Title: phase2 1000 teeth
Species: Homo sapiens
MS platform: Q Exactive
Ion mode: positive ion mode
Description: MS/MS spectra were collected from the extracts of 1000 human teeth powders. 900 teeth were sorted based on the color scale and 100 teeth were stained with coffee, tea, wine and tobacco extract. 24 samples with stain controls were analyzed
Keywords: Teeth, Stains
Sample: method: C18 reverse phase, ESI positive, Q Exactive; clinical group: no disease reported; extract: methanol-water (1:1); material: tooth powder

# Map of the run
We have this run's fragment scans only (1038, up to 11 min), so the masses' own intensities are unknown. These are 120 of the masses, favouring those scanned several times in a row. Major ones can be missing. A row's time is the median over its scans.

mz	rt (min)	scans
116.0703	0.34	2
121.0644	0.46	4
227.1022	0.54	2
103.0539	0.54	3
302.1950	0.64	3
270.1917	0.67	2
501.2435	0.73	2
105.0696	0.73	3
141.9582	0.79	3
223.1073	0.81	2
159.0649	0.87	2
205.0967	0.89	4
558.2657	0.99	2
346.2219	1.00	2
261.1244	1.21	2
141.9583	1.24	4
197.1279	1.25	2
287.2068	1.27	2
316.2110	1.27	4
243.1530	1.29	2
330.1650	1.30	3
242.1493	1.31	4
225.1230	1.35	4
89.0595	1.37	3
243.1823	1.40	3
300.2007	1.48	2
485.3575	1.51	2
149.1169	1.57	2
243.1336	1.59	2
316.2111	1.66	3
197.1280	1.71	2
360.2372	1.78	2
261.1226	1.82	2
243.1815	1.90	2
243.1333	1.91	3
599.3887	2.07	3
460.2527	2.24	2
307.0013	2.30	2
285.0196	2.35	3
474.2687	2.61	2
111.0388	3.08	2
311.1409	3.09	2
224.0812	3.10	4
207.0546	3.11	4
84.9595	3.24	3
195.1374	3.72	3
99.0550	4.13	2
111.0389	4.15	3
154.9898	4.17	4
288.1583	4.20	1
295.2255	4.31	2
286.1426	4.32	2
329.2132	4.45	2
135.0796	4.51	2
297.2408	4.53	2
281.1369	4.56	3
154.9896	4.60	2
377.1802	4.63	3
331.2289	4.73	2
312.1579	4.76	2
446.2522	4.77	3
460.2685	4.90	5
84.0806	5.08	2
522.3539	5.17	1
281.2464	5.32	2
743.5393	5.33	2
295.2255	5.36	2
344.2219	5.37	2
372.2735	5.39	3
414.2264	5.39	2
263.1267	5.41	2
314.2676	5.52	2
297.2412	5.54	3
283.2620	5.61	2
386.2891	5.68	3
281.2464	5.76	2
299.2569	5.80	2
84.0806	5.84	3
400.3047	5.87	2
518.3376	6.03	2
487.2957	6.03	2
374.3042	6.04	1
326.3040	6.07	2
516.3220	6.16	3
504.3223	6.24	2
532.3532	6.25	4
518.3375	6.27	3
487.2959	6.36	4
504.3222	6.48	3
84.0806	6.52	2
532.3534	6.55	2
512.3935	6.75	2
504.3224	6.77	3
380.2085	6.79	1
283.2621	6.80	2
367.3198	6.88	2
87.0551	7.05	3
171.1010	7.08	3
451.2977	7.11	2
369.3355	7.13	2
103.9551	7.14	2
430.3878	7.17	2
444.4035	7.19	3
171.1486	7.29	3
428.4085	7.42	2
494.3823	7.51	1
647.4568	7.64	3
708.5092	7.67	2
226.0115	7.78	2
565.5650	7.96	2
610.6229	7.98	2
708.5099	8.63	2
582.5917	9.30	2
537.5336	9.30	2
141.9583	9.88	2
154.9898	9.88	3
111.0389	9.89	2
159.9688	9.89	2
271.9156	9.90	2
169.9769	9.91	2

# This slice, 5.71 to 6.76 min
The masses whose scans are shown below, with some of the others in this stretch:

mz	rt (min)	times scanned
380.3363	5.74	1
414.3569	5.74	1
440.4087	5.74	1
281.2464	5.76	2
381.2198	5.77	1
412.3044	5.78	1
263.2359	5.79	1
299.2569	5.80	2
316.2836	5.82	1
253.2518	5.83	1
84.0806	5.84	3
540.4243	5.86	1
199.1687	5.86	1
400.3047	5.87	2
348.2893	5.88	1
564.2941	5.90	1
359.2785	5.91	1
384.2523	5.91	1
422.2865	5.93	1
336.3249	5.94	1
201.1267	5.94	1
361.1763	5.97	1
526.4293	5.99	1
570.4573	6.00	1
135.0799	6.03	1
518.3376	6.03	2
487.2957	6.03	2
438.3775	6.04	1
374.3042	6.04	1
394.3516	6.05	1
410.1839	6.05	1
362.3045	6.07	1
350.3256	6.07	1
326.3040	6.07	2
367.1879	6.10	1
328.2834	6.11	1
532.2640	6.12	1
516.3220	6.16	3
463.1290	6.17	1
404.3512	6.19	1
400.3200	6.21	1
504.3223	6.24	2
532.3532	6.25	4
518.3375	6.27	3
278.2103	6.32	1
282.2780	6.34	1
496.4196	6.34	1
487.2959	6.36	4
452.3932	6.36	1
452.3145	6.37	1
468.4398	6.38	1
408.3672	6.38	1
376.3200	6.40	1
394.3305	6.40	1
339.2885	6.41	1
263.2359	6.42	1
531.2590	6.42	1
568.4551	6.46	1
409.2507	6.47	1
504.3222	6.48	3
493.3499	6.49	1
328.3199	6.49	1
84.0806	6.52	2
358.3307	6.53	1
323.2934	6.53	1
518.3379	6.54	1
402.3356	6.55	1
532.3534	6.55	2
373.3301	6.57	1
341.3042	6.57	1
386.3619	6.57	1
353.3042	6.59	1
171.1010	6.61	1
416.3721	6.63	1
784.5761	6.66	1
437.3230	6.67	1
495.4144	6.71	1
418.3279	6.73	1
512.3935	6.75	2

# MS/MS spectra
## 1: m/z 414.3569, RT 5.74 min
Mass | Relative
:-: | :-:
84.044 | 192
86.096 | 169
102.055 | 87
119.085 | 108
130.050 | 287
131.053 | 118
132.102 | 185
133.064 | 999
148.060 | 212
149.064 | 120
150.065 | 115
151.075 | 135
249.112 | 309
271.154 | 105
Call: Composition C24H48NO4+; not identified further.
Peak assignments:
- m/z 84.044 C4H6NO+
- m/z 86.096 C5H12N+
- m/z 102.055 C4H8NO2+
- m/z 119.085 C9H11+
- m/z 130.050 C5H8NO3+
- m/z 132.102 C6H14NO2+
- m/z 133.064 C9H9O+
- m/z 148.060 C5H10NO4+
- m/z 151.075 C9H11O2+

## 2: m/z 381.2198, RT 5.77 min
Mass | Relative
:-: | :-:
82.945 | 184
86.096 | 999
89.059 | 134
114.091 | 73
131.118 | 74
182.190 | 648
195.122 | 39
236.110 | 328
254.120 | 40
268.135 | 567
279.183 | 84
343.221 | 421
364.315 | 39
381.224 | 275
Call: Low-mass fragments fit 131.118 C6H15N2O+, 89.059 C4H9O2+, 86.096 C5H12N+. Possible markers: 86.096 (leucine or isoleucine immonium). Formula candidates: C20H33N2O3S+, score 0.19.

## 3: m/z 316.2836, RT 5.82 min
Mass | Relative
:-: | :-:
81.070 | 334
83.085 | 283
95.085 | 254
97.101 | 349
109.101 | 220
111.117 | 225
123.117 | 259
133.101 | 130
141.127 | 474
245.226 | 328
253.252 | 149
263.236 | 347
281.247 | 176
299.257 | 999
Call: Composition C18H38NO3+; not identified further.
Peak assignments:
- m/z 81.070 C6H9+
- m/z 83.085 C6H11+
- m/z 95.085 C7H11+
- m/z 97.101 C7H13+
- m/z 109.101 C8H13+
- m/z 111.117 C8H15+
- m/z 123.117 C9H15+
- m/z 133.101 C10H13+
- m/z 141.127 C9H17O+
- m/z 245.226 C18H29+
- m/z 253.252 C17H33O+ (loss of CH5NO2)
- m/z 263.236 C18H31O+ (loss of 2 H2O + NH3)
- m/z 281.247 C18H33O2+ (loss of H2O + NH3)
- m/z 299.257 C18H35O3+ (loss of NH3)

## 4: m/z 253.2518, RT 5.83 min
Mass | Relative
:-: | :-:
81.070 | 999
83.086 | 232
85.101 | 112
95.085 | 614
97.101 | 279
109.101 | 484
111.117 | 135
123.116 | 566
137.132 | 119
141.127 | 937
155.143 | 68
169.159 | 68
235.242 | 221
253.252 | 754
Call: C17H33O+; most likely C17H32O as [M+H]+. No structure assigned.
Peak assignments:
- m/z 81.070 C6H9+
- m/z 83.086 C6H11+
- m/z 85.101 C6H13+
- m/z 95.085 C7H11+
- m/z 97.101 C7H13+
- m/z 109.101 C8H13+
- m/z 111.117 C8H15+
- m/z 123.116 C9H15+
- m/z 137.132 C10H17+
- m/z 141.127 C9H17O+
- m/z 155.143 C10H19O+ (loss of C7H14)
- m/z 169.159 C11H21O+ (loss of C6H12)
- m/z 235.242 C17H31+ (loss of H2O)
- m/z 253.252 precursor

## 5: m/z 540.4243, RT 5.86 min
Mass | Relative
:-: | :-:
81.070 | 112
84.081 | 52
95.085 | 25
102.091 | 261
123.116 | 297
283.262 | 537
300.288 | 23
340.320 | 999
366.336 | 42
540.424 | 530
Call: Composition C31H58NO6+; not identified further. Class: Fatty Acyls.
Peak assignments:
- m/z 81.070 C6H9+
- m/z 84.081 C5H10N+
- m/z 102.091 C5H12NO+
- m/z 123.116 C9H15+
- m/z 283.262 C18H35O2+
- m/z 340.320 C21H42NO2+
- m/z 366.336 C23H44NO2+
- m/z 540.424 precursor

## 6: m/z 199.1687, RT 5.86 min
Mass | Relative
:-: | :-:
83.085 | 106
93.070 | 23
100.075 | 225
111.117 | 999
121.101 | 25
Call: C12H23O2+; most likely C12H22O2 as [M+H]+. No structure assigned.
Peak assignments:
- m/z 83.085 C6H11+
- m/z 111.117 C8H15+ (loss of C4H8O2)
Structure candidates for C12H22O2 [M+H]+, most likely first:
- 0.21 1-Octen-3-yl butyrate, C=CC(CCCCC)OC(=O)CCC
- 0.09 oct-7-enyl butanoate, C=CCCCCCCOC(=O)CCC
- 0.04 [(Z)-oct-5-enyl] 2-methylpropanoate, CCC=CCCCCOC(=O)C(C)C
- 0.66 other

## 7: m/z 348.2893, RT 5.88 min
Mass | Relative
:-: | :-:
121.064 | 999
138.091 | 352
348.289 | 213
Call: C22H37NO2, [M+H]+, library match (level 2). SMILES CCCCCCCCCCCCCC(=O)NCCc1ccc(O)cc1 Chain isomers are possible.
Peak assignments:
- m/z 121.064 C8H9O+
- m/z 138.091 C8H12NO+
- m/z 348.289 precursor

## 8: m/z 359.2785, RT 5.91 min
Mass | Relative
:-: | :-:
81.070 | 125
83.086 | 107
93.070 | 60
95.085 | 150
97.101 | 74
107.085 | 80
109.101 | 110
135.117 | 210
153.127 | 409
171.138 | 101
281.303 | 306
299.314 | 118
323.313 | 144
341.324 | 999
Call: Best ion formula, uncertain: C20H39O5+. This ion alone may not settle the call. Much of the strong signal is not assigned to this ion.

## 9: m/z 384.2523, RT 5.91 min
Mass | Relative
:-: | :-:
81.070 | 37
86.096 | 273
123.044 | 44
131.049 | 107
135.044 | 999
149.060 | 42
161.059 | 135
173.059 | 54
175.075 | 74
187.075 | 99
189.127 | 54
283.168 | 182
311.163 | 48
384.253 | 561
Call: guineensine, C24H33NO3, [M+H]+, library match (level 2). SMILES CC(C)CNC(=O)C=CC=CCCCCCCC=Cc1ccc2c(c1)OCO2 The spectrum does not place double bonds or branches.
Peak assignments:
- m/z 81.070 C6H9+
- m/z 86.096 C5H12N+
- m/z 123.044 C7H7O2+
- m/z 131.049 C9H7O+
- m/z 135.044 C8H7O2+
- m/z 149.060 C9H9O2+
- m/z 161.059 C10H9O2+
- m/z 173.059 C11H9O2+
- m/z 175.075 C11H11O2+
- m/z 187.075 C12H11O2+
- m/z 283.168 C19H23O2+
- m/z 311.163 C20H23O3+ (loss of C4H11N)
- m/z 384.253 precursor

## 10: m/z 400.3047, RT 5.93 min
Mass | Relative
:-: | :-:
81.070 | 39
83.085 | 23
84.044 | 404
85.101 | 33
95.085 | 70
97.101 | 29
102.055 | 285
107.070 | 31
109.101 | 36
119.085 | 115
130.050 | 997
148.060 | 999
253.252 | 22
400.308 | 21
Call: Level 2: C22H41NO5 | [M+H]+ | CCCCCCCCCCCCCCCCC(=O)NC(CCC(=O)O)C(=O)O Chain isomers are possible.
Peak assignments:
- m/z 81.070 C6H9+
- m/z 83.085 C6H11+
- m/z 84.044 C4H6NO+
- m/z 85.101 C6H13+
- m/z 95.085 C7H11+
- m/z 97.101 C7H13+
- m/z 102.055 C4H8NO2+
- m/z 109.101 C8H13+
- m/z 130.050 C5H8NO3+
- m/z 148.060 C5H10NO4+
- m/z 400.308 precursor

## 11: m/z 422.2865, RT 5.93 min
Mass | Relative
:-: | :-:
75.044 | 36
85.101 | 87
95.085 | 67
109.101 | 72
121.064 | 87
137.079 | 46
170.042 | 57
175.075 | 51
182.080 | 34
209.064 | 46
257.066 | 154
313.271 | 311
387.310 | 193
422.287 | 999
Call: Elutes with scan 10, and together they fit one molecule, C22H41NO5, as [M+H]+ there and [M+Na]+ here. So this ion is probably C22H41NNaO5+.

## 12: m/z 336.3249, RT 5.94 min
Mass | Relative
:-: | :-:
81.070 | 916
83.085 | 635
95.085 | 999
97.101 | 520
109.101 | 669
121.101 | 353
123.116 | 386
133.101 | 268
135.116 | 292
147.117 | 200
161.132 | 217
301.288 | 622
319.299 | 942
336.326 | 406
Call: C22H42NO+; most likely C22H41NO as [M+H]+. No structure assigned.
Peak assignments:
- m/z 81.070 C6H9+
- m/z 83.085 C6H11+
- m/z 95.085 C7H11+
- m/z 97.101 C7H13+
- m/z 109.101 C8H13+
- m/z 121.101 C9H13+
- m/z 123.116 C9H15+
- m/z 133.101 C10H13+
- m/z 135.116 C10H15+
- m/z 147.117 C11H15+
- m/z 161.132 C12H17+
- m/z 301.288 C22H37+ (loss of H2O + NH3)
- m/z 319.299 C22H39O+ (loss of NH3)
- m/z 336.326 precursor

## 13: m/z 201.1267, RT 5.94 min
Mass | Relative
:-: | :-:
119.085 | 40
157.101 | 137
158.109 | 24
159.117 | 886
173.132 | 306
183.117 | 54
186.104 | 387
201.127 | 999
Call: Composition C14H17O+; not identified further.
Peak assignments:
- m/z 119.085 C9H11+ (loss of C5H6O)
- m/z 157.101 C12H13+ (loss of C2H4O)
- m/z 159.117 C12H15+ (loss of C2H2O)
- m/z 173.132 C13H17+ (loss of CO)
- m/z 183.117 C14H15+ (loss of H2O)
- m/z 186.104 C13H14O+•
- m/z 201.127 precursor

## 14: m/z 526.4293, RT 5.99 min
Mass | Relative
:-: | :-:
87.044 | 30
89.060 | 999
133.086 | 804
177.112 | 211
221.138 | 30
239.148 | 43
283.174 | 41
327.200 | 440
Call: C27H60NO8+; most likely C27H56O8 as [M+NH4]+. No structure assigned. Class: Organooxygen compounds.
Peak assignments:
- m/z 239.148 C10H23O6+
- m/z 283.174 C12H27O7+
- m/z 327.200 C14H31O8+
Structure candidates for C27H56O8 [M+NH4]+, most likely first:
- 0.19 CCCCCCCCCCCCCOCCOCCOCCOCCOCCOCCOCCO
- 0.10 CCCCCCCCCCCC(C)OCCOCCOCCOCCOCCOCCOCCO (in silico)
- 0.71 other

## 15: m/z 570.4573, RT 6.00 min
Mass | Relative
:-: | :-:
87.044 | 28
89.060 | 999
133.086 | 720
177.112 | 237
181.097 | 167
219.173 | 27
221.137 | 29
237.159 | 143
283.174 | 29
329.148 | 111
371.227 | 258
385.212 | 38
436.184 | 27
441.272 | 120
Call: C29H64NO9+; most likely C29H60O9 as [M+NH4]+. No structure assigned.
Peak assignments:
- m/z 89.060 C4H9O2+
- m/z 133.086 C6H13O3+
- m/z 177.112 C8H17O4+
- m/z 371.227 C16H35O9+
Structure candidates for C29H60O9 [M+NH4]+, most likely first:
- 0.26 CCCCCCCCCCCC(C)OCCOCCOCCOCCOCCOCCOCCOCCO
- 0.14 CCCCCCCCCCCCCOCCOCCOCCOCCOCCOCCOCCOCCO
- 0.04 CCCCCCCCCCC(CC)OCCOCCOCCOCCOCCOCCOCCOCCO (in silico)
- 0.03 CCCCCCC(CCCCCC)OCCOCCOCCOCCOCCOCCOCCOCCO (in silico)
- 0.53 other

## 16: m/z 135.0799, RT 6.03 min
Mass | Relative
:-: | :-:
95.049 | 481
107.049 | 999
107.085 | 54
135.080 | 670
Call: Composition C9H11O+; not identified further.
Peak assignments:
- m/z 95.049 C6H7O+ (loss of C3H4)
- m/z 107.049 C7H7O+ (loss of C2H4)
- m/z 107.085 C8H11+ (loss of CO)
- m/z 135.080 precursor

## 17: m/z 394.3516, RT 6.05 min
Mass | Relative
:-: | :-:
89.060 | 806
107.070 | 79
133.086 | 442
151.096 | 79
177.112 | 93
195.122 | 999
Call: C21H48NO5+; most likely C21H44O5 as [M+NH4]+. No structure assigned. Class: Organooxygen compounds.
Peak assignments:
- m/z 107.070 C4H11O3+
- m/z 151.096 C6H15O4+
- m/z 195.122 C8H19O5+
Structure candidates for C21H44O5 [M+NH4]+, most likely first:
- 0.13 2-[2-[2-(2-tridecoxyethoxy)ethoxy]ethoxy]ethanol, CCCCCCCCCCCCCOCCOCCOCCOCCO
- 0.06 2-[2-[2-(2-tridecan-7-yloxyethoxy)ethoxy]ethoxy]ethanol, CCCCCCC(CCCCCC)OCCOCCOCCOCCO
- 0.04 CCCCCCCCCCCC(C)OCCOCCOCCOCCO (in silico)
- 0.77 other

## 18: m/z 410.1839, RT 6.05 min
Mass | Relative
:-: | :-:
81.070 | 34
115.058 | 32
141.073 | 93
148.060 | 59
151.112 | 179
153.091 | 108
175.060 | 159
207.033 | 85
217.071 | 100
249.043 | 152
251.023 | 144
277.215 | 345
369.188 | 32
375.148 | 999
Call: Losses from the precursor: H2O + NH3 to 375.148. Low-mass fragments fit 151.112 C10H15O+.

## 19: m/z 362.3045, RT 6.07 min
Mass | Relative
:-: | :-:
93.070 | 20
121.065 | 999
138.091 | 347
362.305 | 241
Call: Composition C23H40NO2+; not identified further.
Peak assignments:
- m/z 121.065 C8H9O+
- m/z 138.091 C8H12NO+
- m/z 362.305 precursor

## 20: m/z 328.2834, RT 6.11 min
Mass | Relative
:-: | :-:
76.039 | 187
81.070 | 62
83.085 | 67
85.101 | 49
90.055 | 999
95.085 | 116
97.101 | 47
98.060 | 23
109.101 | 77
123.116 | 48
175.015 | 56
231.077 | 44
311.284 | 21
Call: C19H38NO3+; most likely C19H37NO3 as [M+H]+. No structure assigned.
Peak assignments:
- m/z 76.039 C2H6NO2+
- m/z 81.070 C6H9+
- m/z 83.085 C6H11+
- m/z 85.101 C6H13+
- m/z 90.055 C3H8NO2+
- m/z 95.085 C7H11+
- m/z 97.101 C7H13+
- m/z 109.101 C8H13+
- m/z 123.116 C9H15+

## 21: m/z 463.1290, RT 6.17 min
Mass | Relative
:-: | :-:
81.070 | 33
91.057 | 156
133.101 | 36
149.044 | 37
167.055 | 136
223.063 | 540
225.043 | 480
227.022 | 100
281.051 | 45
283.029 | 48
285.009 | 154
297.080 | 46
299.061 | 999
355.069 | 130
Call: Likely siloxane background ion.

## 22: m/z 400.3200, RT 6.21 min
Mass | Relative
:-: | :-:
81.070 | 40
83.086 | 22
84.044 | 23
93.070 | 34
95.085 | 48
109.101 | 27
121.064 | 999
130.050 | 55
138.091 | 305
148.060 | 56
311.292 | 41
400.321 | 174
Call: C26H41NO2, seen as [M+H]+: FA 18:2 amide of tyramine.
Peak assignments:
- m/z 81.070 C6H9+
- m/z 83.086 C6H11+
- m/z 93.070 C7H9+
- m/z 95.085 C7H11+
- m/z 109.101 C8H13+
- m/z 121.064 C8H9O+
- m/z 138.091 C8H12NO+
- m/z 400.321 precursor

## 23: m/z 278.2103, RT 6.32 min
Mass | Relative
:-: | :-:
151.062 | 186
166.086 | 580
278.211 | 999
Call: C17H27NO2, seen as [M+H]+; assigned to 2-Ethylhexyl 4-(dimethylamino)benzoate, CCCCC(CC)COC(=O)c1ccc(N(C)C)cc1. Class: Benzene and substituted derivatives.
Peak assignments:
- m/z 151.062 C8H9NO2+•
- m/z 166.086 C9H12NO2+ from *OC(=O)c1ccc(N(C)C)cc1
- m/z 278.211 precursor
Structure candidates for C17H27NO2 [M+H]+, most likely first:
- 0.93 2-Ethylhexyl 4-(dimethylamino)benzoate, CCCCC(CC)COC(=O)c1ccc(N(C)C)cc1
- 0.07 other

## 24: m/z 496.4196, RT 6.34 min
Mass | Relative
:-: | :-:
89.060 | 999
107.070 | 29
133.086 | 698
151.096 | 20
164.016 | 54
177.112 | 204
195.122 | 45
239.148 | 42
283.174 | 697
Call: C26H58NO7+; most likely C26H54O7 as [M+NH4]+. No structure assigned. Class: Organooxygen compounds.
Peak assignments:
- m/z 195.122 C8H19O5+
- m/z 239.148 C10H23O6+
- m/z 283.174 C12H27O7+

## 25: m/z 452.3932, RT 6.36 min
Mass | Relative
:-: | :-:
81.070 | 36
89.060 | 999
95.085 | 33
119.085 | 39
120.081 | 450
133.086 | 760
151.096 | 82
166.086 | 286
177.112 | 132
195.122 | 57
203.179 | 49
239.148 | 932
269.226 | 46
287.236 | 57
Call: Composition C24H54NO6+; not identified further.
Peak assignments:
- m/z 151.096 C6H15O4+
- m/z 195.122 C8H19O5+
- m/z 203.179 C15H23+
- m/z 239.148 C10H23O6+

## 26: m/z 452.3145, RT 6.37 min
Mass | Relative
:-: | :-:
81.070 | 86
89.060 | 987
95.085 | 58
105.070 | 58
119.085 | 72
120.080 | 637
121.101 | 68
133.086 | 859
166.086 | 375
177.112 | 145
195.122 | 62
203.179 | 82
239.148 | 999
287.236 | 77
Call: C29H41NO3, seen as [M+H]+: FA 20:4 amide of phenylalanine.
Peak assignments:
- m/z 81.070 C6H9+
- m/z 95.085 C7H11+
- m/z 105.070 C8H9+
- m/z 119.085 C9H11+
- m/z 120.080 C8H10N+
- m/z 121.101 C9H13+
- m/z 166.086 C9H12NO2+
- m/z 203.179 C15H23+
- m/z 287.236 C20H31O+

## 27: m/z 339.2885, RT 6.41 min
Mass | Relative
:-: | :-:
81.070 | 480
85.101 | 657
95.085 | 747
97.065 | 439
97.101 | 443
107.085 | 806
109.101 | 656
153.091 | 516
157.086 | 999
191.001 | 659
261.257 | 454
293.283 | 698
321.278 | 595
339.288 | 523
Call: Composition C21H39O3+; not identified further.
Peak assignments:
- m/z 81.070 C6H9+
- m/z 85.101 C6H13+
- m/z 95.085 C7H11+
- m/z 97.065 C6H9O+
- m/z 97.101 C7H13+
- m/z 107.085 C8H11+
- m/z 109.101 C8H13+
- m/z 153.091 C9H13O2+
- m/z 157.086 C8H13O3+
- m/z 261.257 C19H33+ (loss of C2H6O3)
- m/z 293.283 C20H37O+ (loss of CH2O2)
- m/z 321.278 C21H37O2+ (loss of H2O)
- m/z 339.288 precursor

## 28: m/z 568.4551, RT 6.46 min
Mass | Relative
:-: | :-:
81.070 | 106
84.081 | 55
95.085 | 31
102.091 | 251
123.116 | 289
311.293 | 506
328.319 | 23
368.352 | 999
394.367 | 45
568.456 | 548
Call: Composition C33H62NO6+; not identified further.
Peak assignments:
- m/z 81.070 C6H9+
- m/z 84.081 C5H10N+
- m/z 102.091 C5H12NO+
- m/z 123.116 C9H15+
- m/z 311.293 C20H39O2+
- m/z 368.352 C23H46NO2+
- m/z 394.367 C25H48NO2+
- m/z 568.456 precursor

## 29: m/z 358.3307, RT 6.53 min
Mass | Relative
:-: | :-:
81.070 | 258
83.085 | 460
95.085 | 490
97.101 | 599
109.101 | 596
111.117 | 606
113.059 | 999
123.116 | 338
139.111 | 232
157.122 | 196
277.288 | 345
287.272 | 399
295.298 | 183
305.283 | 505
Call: C21H44NO3+; most likely C21H40O3 as [M+NH4]+. No structure assigned.
Peak assignments:
- m/z 81.070 C6H9+
- m/z 83.085 C6H11+
- m/z 95.085 C7H11+
- m/z 97.101 C7H13+
- m/z 109.101 C8H13+
- m/z 111.117 C8H15+
- m/z 113.059 C6H9O2+
- m/z 123.116 C9H15+
- m/z 139.111 C9H15O+
- m/z 157.122 C9H17O2+
- m/z 277.288 C20H37+
- m/z 287.272 C21H35+
- m/z 295.298 C20H39O+ (loss of CH5NO2)
- m/z 305.283 C21H37O+ (loss of 2 H2O + NH3)

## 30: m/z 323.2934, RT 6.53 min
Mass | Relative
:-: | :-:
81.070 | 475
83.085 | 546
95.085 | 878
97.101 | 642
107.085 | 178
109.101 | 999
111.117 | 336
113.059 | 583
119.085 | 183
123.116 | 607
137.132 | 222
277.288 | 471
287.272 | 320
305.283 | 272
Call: Elutes with scan 29, and the two masses fit one molecule, C21H40O3, as [M+NH4]+ there and [M+H-H2O]+ here. The ion is then C21H39O2+.
Peak assignments:
- m/z 81.070 C6H9+
- m/z 83.085 C6H11+
- m/z 95.085 C7H11+
- m/z 97.101 C7H13+
- m/z 107.085 C8H11+
- m/z 109.101 C8H13+
- m/z 111.117 C8H15+
- m/z 113.059 C6H9O2+
- m/z 119.085 C9H11+
- m/z 123.116 C9H15+
- m/z 137.132 C10H17+
- m/z 277.288 C20H37+ (loss of CH2O2)
- m/z 287.272 C21H35+ (loss of 2 H2O)
- m/z 305.283 C21H37O+ (loss of H2O)

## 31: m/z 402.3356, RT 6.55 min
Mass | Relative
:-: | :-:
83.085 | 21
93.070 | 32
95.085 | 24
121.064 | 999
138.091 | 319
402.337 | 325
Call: C26H44NO2+; most likely C26H43NO2 as [M+H]+. No structure assigned.
Peak assignments:
- m/z 121.064 C8H9O+
- m/z 138.091 C8H12NO+
- m/z 402.337 precursor

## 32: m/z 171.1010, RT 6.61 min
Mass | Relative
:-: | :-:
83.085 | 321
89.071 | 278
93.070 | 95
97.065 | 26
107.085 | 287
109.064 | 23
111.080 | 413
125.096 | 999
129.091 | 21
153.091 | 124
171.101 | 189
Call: Composition C9H15O3+; not identified further.
Peak assignments:
- m/z 83.085 C6H11+ (loss of C3H4O3)
- m/z 93.070 C7H9+ (loss of C2H6O3)
- m/z 107.085 C8H11+ (loss of CH2O2 + H2O)
- m/z 111.080 C7H11O+ (loss of C2H4O2)
- m/z 125.096 C8H13O+ (loss of CH2O2)
- m/z 153.091 C9H13O2+ (loss of H2O)
- m/z 171.101 precursor

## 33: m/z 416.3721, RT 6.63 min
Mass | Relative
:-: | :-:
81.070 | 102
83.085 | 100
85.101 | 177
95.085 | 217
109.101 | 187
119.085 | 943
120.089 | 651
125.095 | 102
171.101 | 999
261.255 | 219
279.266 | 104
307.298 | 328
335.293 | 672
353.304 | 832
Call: C24H50NO4+; most likely C24H46O4 as [M+NH4]+. No structure assigned.
Peak assignments:
- m/z 81.070 C6H9+
- m/z 83.085 C6H11+
- m/z 85.101 C6H13+
- m/z 95.085 C7H11+
- m/z 109.101 C8H13+
- m/z 119.085 C9H11+
- m/z 125.095 C8H13O+
- m/z 171.101 C9H15O3+
- m/z 307.298 C21H39O+
- m/z 335.293 C22H39O2+
- m/z 353.304 C22H41O3+

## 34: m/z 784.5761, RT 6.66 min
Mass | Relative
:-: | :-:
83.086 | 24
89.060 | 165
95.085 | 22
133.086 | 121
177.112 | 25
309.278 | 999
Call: C40H82NO13+; most likely C40H78O13 as [M+NH4]+. No structure assigned.
Peak assignments:
- m/z 89.060 C4H9O2+
- m/z 133.086 C6H13O3+
- m/z 309.278 C20H37O2+
Structure candidates for C40H78O13 [M+NH4]+, most likely first:
- 0.20 CCCCCCCCC=CCCCCCCCC(=O)OCCOCCOCCOCCOCCOCCOCCOCCOCCOCCOCCO (in silico)
- 0.80 other

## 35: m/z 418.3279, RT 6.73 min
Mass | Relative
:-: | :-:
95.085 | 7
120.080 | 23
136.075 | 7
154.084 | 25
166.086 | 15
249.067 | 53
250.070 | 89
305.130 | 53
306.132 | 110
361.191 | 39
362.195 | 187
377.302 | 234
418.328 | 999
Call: Best ion formula, uncertain: C26H44NO3+. This scan alone may not settle the call.

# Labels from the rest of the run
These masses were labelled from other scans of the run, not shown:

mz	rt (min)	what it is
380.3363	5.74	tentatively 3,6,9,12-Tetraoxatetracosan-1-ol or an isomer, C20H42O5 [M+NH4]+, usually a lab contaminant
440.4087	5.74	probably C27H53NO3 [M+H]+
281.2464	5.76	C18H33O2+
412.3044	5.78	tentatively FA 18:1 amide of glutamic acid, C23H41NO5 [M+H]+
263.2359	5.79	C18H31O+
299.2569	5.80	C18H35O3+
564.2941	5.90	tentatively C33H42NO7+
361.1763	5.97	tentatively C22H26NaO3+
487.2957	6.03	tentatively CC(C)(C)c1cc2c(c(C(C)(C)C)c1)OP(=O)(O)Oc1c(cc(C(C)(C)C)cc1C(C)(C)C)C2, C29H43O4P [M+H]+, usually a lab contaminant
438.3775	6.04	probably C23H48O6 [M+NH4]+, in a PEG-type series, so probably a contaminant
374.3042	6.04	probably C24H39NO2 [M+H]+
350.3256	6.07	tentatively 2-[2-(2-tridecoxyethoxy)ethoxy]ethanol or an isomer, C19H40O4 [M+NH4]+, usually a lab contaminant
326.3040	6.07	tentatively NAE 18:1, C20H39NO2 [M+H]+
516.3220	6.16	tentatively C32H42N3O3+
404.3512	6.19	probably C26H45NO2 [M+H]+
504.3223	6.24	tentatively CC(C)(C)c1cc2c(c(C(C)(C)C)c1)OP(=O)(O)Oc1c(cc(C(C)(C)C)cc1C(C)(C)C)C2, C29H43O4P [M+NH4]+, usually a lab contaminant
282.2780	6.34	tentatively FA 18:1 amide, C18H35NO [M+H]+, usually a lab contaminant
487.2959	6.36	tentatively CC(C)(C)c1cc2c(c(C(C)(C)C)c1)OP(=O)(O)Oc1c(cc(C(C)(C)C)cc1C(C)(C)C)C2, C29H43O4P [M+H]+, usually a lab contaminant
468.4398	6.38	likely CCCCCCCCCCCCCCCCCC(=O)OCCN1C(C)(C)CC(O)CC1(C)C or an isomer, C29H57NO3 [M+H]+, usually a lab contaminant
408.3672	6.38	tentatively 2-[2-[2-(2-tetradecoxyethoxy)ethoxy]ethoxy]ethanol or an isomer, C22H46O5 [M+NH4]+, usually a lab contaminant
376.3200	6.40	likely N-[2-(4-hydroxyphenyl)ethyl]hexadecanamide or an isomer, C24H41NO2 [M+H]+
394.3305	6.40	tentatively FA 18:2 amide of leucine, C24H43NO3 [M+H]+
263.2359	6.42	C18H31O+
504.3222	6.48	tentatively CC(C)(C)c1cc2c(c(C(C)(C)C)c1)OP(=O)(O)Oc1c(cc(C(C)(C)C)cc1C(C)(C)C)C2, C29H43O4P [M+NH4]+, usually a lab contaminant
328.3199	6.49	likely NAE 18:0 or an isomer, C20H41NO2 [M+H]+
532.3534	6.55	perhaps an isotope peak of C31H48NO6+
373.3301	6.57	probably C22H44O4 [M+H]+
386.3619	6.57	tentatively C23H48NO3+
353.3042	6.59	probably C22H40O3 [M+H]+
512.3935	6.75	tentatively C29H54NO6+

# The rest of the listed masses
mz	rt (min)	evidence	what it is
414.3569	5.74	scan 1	C24H48NO4+
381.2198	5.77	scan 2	unknown
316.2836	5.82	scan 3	C18H38NO3+
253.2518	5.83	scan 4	probably C17H32O [M+H]+
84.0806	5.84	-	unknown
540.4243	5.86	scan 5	C31H58NO6+
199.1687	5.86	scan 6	probably C12H22O2 [M+H]+
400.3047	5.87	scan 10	putatively CCCCCCCCCCCCCCCCC(=O)NC(CCC(=O)O)C(=O)O or an isomer, C22H41NO5 [M+H]+
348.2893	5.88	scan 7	putatively CCCCCCCCCCCCCC(=O)NCCc1ccc(O)cc1 or an isomer, C22H37NO2 [M+H]+
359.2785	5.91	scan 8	tentatively C20H39O5+ (the spectrum may be mixed)
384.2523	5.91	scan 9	putatively guineensine or an isomer, C24H33NO3 [M+H]+
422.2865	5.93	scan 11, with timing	probably [M+Na]+ of the molecule that gives 400.3047 (putatively CCCCCCCCCCCCCCCCC(=O)NC(CCC(=O)O)C(=O)O or an isomer)
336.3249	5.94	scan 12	probably C22H41NO [M+H]+
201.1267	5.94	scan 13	C14H17O+
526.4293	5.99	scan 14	probably C27H56O8 [M+NH4]+, in a PEG-type series, so probably a contaminant
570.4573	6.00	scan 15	probably C29H60O9 [M+NH4]+, in a PEG-type series, so probably a contaminant
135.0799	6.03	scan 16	C9H11O+
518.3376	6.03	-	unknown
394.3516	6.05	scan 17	probably C21H44O5 [M+NH4]+, in a PEG-type series, so probably a contaminant
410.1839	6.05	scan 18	unknown
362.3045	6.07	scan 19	C23H40NO2+
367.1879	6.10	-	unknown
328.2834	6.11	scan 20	probably C19H37NO3 [M+H]+
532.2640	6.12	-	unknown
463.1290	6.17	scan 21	probably a siloxane background ion
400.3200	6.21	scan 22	putatively FA 18:2 amide of tyramine, C26H41NO2 [M+H]+
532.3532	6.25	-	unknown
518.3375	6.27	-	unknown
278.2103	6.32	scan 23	2-Ethylhexyl 4-(dimethylamino)benzoate, C17H27NO2 [M+H]+
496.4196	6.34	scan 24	probably C26H54O7 [M+NH4]+
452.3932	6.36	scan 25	C24H54NO6+
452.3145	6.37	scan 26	putatively FA 20:4 amide of phenylalanine, C29H41NO3 [M+H]+
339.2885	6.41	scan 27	C21H39O3+
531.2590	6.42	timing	probably [M+2Na-H]+ of the molecule that gives 487.2959 (C29H43O4P), usually a lab contaminant
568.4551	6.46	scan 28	C33H62NO6+
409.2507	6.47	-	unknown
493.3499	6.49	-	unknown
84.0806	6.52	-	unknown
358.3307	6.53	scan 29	probably C21H40O3 [M+NH4]+
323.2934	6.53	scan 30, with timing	probably [M+H-H2O]+ of the molecule that gives 358.3307 (C21H40O3)
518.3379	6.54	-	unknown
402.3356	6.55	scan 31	probably C26H43NO2 [M+H]+
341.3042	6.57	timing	probably [M+H]+ of the molecule that gives 358.3307 (C21H40O3)
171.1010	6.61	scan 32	C9H15O3+
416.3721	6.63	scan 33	probably C24H46O4 [M+NH4]+
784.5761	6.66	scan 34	probably C40H78O13 [M+NH4]+
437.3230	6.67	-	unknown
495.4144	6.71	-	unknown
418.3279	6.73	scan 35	tentatively C26H44NO3+

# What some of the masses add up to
- At 5.87 min, 2 masses probably come from one molecule, putatively CCCCCCCCCCCCCCCCC(=O)NC(CCC(=O)O)C(=O)O or an isomer (C22H41NO5): 400.3047 [M+H]+ and 422.2865 [M+Na]+.
- At 6.36 min, 2 masses probably come from one molecule, tentatively CC(C)(C)c1cc2c(c(C(C)(C)C)c1)OP(=O)(O)Oc1c(cc(C(C)(C)C)cc1C(C)(C)C)C2 (C29H43O4P), usually a lab contaminant: 487.2959 [M+H]+ and 531.2590 [M+2Na-H]+.
- At 6.53 min, 3 masses probably come from one molecule, C21H40O3: 358.3307 [M+NH4]+, 341.3042 [M+H]+ and 323.2934 [M+H-H2O]+.